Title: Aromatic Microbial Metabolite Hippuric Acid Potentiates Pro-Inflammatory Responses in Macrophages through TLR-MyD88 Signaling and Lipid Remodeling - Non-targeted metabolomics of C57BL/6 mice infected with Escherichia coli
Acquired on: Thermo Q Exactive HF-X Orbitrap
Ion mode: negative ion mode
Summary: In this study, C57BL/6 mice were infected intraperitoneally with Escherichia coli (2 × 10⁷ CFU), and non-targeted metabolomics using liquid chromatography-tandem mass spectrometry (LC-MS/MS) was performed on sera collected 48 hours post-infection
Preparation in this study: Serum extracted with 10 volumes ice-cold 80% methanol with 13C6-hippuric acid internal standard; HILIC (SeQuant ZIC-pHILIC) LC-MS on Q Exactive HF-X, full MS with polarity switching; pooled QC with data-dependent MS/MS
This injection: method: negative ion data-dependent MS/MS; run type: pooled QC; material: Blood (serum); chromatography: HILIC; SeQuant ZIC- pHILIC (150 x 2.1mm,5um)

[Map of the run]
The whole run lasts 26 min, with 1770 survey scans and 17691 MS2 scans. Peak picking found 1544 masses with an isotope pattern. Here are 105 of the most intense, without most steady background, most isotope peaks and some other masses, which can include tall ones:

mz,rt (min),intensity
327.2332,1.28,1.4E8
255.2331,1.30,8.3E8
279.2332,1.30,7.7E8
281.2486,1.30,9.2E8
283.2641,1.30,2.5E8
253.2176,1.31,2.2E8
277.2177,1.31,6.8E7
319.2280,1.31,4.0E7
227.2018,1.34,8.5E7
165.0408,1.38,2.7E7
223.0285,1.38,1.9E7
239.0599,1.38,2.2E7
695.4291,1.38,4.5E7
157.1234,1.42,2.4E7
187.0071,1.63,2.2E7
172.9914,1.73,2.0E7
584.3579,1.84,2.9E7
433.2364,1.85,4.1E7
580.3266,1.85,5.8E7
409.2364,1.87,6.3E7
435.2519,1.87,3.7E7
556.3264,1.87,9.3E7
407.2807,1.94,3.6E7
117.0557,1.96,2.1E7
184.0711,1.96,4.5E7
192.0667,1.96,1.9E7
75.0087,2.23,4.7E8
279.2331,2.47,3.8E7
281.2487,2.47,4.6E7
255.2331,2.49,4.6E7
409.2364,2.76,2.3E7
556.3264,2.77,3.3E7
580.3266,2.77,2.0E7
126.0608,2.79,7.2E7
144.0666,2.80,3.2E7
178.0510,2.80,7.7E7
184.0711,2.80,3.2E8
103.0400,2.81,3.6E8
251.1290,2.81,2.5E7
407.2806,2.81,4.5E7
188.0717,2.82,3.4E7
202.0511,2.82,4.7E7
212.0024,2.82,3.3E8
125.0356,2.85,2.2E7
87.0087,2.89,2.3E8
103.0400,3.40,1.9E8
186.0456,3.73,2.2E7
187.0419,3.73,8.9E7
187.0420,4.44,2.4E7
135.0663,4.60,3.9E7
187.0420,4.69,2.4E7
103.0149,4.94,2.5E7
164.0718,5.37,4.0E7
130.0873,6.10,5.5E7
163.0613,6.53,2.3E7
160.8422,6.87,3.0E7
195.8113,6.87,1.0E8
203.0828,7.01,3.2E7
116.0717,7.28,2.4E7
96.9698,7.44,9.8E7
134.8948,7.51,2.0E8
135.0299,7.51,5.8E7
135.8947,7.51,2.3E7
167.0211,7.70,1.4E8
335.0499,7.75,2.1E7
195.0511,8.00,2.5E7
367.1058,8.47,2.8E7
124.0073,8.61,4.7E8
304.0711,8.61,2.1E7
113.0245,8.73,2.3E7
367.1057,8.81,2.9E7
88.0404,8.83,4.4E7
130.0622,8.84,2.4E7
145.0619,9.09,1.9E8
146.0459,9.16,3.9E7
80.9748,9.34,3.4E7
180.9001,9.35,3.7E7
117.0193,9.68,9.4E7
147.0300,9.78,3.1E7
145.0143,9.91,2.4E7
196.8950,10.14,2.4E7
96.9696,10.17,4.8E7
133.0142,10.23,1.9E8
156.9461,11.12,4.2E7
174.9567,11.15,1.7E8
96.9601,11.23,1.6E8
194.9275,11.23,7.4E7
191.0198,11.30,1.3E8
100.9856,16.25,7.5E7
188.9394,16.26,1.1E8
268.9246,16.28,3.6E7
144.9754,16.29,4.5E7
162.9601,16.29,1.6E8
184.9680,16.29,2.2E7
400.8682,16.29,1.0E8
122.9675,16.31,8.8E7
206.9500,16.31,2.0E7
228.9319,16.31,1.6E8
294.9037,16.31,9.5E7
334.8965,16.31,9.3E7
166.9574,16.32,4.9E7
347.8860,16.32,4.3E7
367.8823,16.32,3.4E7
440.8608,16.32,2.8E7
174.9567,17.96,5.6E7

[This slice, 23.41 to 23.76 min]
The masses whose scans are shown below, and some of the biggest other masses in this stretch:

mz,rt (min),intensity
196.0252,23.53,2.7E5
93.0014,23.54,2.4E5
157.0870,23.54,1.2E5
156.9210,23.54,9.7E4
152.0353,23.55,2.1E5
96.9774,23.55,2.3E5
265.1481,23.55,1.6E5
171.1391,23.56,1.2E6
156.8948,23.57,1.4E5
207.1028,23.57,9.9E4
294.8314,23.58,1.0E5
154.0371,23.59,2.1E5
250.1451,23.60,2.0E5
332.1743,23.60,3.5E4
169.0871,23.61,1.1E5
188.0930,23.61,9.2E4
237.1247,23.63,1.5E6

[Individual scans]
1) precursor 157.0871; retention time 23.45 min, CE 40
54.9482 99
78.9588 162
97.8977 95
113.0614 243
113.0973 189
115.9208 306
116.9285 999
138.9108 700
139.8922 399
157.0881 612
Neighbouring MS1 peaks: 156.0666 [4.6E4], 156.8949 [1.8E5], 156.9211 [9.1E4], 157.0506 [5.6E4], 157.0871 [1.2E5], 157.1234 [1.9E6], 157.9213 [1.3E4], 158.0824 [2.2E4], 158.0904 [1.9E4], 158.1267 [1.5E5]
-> C8H13O3-; most likely C8H14O3 as [M-H]-. No structure assigned. The spectrum may be mixed.

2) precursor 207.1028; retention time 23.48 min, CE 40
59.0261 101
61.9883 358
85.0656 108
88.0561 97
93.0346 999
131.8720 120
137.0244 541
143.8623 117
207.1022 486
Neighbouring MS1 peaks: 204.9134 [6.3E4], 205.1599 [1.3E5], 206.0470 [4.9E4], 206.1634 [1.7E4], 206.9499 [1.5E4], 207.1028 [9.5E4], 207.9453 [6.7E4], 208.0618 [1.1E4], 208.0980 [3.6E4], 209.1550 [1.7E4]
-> The ion is C12H15O3-. Likely class: Benzene and substituted derivatives.
Peak assignments:
  85.0656 = C5H9O-
  93.0346 = C6H5O-
  137.0244 = C7H5O3-
  207.1022 = precursor

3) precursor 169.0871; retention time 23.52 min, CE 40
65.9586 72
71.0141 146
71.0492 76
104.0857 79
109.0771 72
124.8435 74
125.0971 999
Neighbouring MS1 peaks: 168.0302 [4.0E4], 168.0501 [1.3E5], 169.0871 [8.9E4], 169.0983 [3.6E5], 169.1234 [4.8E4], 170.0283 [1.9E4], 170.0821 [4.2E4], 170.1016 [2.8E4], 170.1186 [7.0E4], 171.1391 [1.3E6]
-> C9H13O3-; most likely C9H14O3 as [M-H]-. No structure assigned. A better scan would help confirm this. The spectrum may be mixed.
Peak assignments:
  71.0141 = C3H3O2-
  125.0971 = C8H13O-

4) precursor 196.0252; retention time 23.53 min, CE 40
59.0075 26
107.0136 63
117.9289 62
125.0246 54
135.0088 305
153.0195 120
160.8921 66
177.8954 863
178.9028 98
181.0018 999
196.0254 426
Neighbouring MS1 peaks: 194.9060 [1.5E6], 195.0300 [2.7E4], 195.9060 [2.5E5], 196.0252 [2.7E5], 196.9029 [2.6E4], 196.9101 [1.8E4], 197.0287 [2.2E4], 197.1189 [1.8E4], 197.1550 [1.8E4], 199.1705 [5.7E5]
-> C8H6NO5-; most likely C8H7NO5 as [M-H]-. No structure assigned. Likely class: Benzene and substituted derivatives.
Peak assignments:
  125.0246 = C6H5O3-
  153.0195 = C7H5O4-
  196.0254 = precursor
Possible structures for C8H7NO5 [M-H]- (probability):
  5-Nitrovanillin, COc1cc(C=O)cc([N+](=O)[O-])c1O, p=0.60
  (4-hydroxy-3-methoxyphenyl)-nitromethanone, COc1cc(C(=O)[N+](=O)[O-])ccc1O, p=0.03
  not listed, p=0.37

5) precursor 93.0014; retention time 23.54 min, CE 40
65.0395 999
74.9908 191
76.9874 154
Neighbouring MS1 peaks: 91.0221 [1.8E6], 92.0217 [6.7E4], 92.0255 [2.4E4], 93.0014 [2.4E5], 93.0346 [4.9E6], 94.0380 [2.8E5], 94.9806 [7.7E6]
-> Tentative composition C2H5O2S-. This ion alone may not settle the call. The spectrum may be mixed.

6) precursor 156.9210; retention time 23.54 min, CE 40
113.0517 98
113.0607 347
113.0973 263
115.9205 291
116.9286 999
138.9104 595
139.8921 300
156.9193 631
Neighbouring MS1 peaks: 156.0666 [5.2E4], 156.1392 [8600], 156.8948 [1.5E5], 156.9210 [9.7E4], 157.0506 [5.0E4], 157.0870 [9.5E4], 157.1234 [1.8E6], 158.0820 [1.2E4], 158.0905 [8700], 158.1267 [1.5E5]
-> Likely inorganic or metal-containing ion. The spectrum may be mixed.

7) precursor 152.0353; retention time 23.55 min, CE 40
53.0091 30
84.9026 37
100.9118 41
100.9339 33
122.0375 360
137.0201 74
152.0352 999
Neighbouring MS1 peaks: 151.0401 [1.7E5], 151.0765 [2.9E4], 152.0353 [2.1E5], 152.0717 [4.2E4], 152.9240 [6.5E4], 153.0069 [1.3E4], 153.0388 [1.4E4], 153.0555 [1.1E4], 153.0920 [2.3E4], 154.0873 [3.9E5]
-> C7H6NO3-; most likely C7H7NO3 as [M-H]-. No structure assigned.

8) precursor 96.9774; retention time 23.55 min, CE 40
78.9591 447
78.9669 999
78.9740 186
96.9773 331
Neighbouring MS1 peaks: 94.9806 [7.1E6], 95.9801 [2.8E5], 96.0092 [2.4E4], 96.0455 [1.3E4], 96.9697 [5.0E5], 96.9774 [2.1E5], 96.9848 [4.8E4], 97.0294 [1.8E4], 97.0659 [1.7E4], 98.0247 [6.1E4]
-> Likely inorganic or metal-containing ion. The spectrum may be mixed.

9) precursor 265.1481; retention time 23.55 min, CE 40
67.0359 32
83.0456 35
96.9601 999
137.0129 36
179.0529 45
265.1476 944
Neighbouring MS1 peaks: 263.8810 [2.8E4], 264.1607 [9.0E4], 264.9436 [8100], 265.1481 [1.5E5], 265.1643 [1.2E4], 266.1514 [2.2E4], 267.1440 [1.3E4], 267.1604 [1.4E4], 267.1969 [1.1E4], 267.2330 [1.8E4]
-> C12H25O4S-; most likely C12H26O4S as [M-H]-. No structure assigned. Likely class: Organic sulfuric acids and derivatives.
Peak assignments:
  96.9601 = HO4S-
  265.1476 = precursor

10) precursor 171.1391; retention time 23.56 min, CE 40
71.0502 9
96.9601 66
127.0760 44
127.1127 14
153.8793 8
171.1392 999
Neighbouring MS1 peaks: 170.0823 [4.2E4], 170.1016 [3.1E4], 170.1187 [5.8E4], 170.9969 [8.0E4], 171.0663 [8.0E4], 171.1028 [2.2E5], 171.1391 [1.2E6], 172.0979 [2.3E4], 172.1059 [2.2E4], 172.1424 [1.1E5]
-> C10H19O2-; most likely C10H20O2 as [M-H]-. No structure assigned.

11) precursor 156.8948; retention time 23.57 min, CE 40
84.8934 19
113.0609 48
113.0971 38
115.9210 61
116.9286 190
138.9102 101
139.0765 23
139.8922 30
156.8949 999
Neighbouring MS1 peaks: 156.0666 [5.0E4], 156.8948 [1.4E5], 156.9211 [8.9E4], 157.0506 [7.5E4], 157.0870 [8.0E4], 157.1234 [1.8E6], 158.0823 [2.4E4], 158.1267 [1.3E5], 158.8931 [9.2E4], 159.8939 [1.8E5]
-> Likely inorganic or metal-containing ion. The spectrum may be mixed.

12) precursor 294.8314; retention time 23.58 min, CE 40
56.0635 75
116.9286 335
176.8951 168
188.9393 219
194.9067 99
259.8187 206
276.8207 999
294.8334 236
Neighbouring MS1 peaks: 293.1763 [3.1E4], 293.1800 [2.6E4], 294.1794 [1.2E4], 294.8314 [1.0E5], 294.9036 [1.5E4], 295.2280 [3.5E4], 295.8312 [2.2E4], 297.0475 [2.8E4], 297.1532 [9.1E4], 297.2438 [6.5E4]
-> Likely inorganic or metal-containing ion.

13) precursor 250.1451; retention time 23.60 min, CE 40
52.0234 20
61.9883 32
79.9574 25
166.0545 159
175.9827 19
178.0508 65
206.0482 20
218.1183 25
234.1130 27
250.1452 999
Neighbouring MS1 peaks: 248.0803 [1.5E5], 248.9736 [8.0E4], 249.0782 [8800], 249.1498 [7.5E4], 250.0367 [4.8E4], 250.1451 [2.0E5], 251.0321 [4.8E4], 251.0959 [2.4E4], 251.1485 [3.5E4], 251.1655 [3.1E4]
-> Tentative composition C14H20NO3-.

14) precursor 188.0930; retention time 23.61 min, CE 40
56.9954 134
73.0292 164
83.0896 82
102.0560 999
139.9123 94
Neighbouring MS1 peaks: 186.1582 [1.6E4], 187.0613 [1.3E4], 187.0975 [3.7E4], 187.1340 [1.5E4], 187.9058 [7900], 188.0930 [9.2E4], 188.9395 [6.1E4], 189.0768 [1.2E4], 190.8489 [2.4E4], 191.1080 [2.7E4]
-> The ion is C8H14NO4-. Likely class: Carboxylic acids and derivatives.
Peak assignments:
  73.0292 = C3H5O2-
  102.0560 = C4H8NO2-

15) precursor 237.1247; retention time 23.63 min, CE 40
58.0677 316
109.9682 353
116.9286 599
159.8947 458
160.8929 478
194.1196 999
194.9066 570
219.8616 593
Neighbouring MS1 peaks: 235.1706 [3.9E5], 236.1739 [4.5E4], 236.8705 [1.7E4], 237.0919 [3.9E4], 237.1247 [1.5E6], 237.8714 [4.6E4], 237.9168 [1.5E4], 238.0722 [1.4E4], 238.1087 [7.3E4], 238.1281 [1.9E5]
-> C12H17N2O3-; most likely C12H18N2O3 as [M-H]-. No structure assigned. Much of the strong signal is not assigned to this ion.

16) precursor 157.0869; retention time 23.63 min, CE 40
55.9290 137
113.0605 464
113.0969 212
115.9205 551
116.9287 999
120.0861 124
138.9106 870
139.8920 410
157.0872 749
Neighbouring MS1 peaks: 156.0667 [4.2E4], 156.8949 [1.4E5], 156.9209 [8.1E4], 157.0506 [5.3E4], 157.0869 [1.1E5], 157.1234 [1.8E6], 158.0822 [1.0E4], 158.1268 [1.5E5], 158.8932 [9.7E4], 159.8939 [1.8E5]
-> C8H13O3-; most likely C8H14O3 as [M-H]-. No structure assigned. The spectrum may be mixed.

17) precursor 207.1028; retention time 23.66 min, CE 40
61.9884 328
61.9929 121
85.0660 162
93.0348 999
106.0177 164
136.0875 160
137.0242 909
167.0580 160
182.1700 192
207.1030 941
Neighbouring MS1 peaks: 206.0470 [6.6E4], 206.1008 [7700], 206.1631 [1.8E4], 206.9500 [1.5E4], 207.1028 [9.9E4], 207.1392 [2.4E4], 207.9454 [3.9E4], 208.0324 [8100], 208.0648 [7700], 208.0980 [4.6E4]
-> No confident formula. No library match.

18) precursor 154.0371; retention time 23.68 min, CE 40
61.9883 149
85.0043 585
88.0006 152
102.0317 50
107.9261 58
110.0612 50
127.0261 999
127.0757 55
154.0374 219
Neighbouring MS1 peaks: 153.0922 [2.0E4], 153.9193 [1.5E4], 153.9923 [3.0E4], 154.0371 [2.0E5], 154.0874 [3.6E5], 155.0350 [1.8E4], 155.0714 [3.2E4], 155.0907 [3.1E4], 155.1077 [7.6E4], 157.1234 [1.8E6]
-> Losses from the precursor: HCN to 127.0261. No confident formula. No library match. The spectrum may be mixed.

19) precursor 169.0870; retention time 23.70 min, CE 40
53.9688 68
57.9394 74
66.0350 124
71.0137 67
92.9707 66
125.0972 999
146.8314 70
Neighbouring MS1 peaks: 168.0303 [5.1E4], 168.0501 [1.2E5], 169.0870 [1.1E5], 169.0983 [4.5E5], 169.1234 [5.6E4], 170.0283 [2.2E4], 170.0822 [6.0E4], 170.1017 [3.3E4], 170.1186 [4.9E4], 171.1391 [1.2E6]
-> Losses from the precursor: CO2 to 125.0972. Candidate ion formulas, none certain: C9H13O3-, score 0.47. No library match. The spectrum may be mixed.

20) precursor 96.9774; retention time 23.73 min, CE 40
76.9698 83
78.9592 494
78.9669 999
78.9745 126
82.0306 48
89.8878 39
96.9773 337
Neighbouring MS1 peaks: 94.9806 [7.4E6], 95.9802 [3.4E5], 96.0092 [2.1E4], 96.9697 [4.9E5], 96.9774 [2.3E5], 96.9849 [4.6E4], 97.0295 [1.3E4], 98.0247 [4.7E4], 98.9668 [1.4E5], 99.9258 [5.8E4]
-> Likely inorganic or metal-containing ion. The spectrum may be mixed.

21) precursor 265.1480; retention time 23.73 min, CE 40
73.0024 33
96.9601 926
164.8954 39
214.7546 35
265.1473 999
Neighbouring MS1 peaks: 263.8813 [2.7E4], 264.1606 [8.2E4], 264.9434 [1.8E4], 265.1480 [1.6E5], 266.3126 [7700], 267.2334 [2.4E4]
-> C12H25O4S-; most likely C12H26O4S as [M-H]-. No structure assigned. Likely class: Organic sulfuric acids and derivatives.
Peak assignments:
  96.9601 = HO4S-
  265.1473 = precursor

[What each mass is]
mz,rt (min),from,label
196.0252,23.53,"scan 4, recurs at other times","probably C8H7NO5 [M-H]- (perhaps background, or a peak's tail)"
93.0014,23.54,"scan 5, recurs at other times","tentatively C2H5O2S- (the spectrum may be mixed) (perhaps background, or a peak's tail)"
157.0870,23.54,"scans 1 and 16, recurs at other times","probably C8H14O3 [M-H]- (the spectrum may be mixed) (perhaps background, or a peak's tail)"
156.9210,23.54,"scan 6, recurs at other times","probably an inorganic or metal-containing ion (perhaps background, or a peak's tail)"
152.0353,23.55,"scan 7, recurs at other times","probably C7H7NO3 [M-H]- (perhaps background, or a peak's tail)"
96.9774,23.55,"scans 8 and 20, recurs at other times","probably an inorganic or metal-containing ion (perhaps background, or a peak's tail)"
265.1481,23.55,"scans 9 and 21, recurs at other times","probably C12H26O4S [M-H]- (perhaps background, or a peak's tail)"
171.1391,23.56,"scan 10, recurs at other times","probably C10H20O2 [M-H]- (perhaps background, or a peak's tail)"
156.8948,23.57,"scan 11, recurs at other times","probably an inorganic or metal-containing ion (perhaps background, or a peak's tail)"
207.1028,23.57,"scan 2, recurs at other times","C12H15O3- (perhaps background, or a peak's tail)"
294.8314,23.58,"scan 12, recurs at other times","probably an inorganic or metal-containing ion (perhaps background, or a peak's tail)"
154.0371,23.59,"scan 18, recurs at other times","unknown (perhaps background, or a peak's tail)"
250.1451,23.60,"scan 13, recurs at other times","tentatively C14H20NO3- (perhaps background, or a peak's tail)"
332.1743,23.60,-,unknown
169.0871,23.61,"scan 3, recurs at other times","probably C9H14O3 [M-H]- (the spectrum may be mixed) (perhaps background, or a peak's tail)"
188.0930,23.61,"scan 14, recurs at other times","C8H14NO4- (perhaps background, or a peak's tail)"
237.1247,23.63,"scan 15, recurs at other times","probably C12H18N2O3 [M-H]- (the spectrum may be mixed) (perhaps background, or a peak's tail)"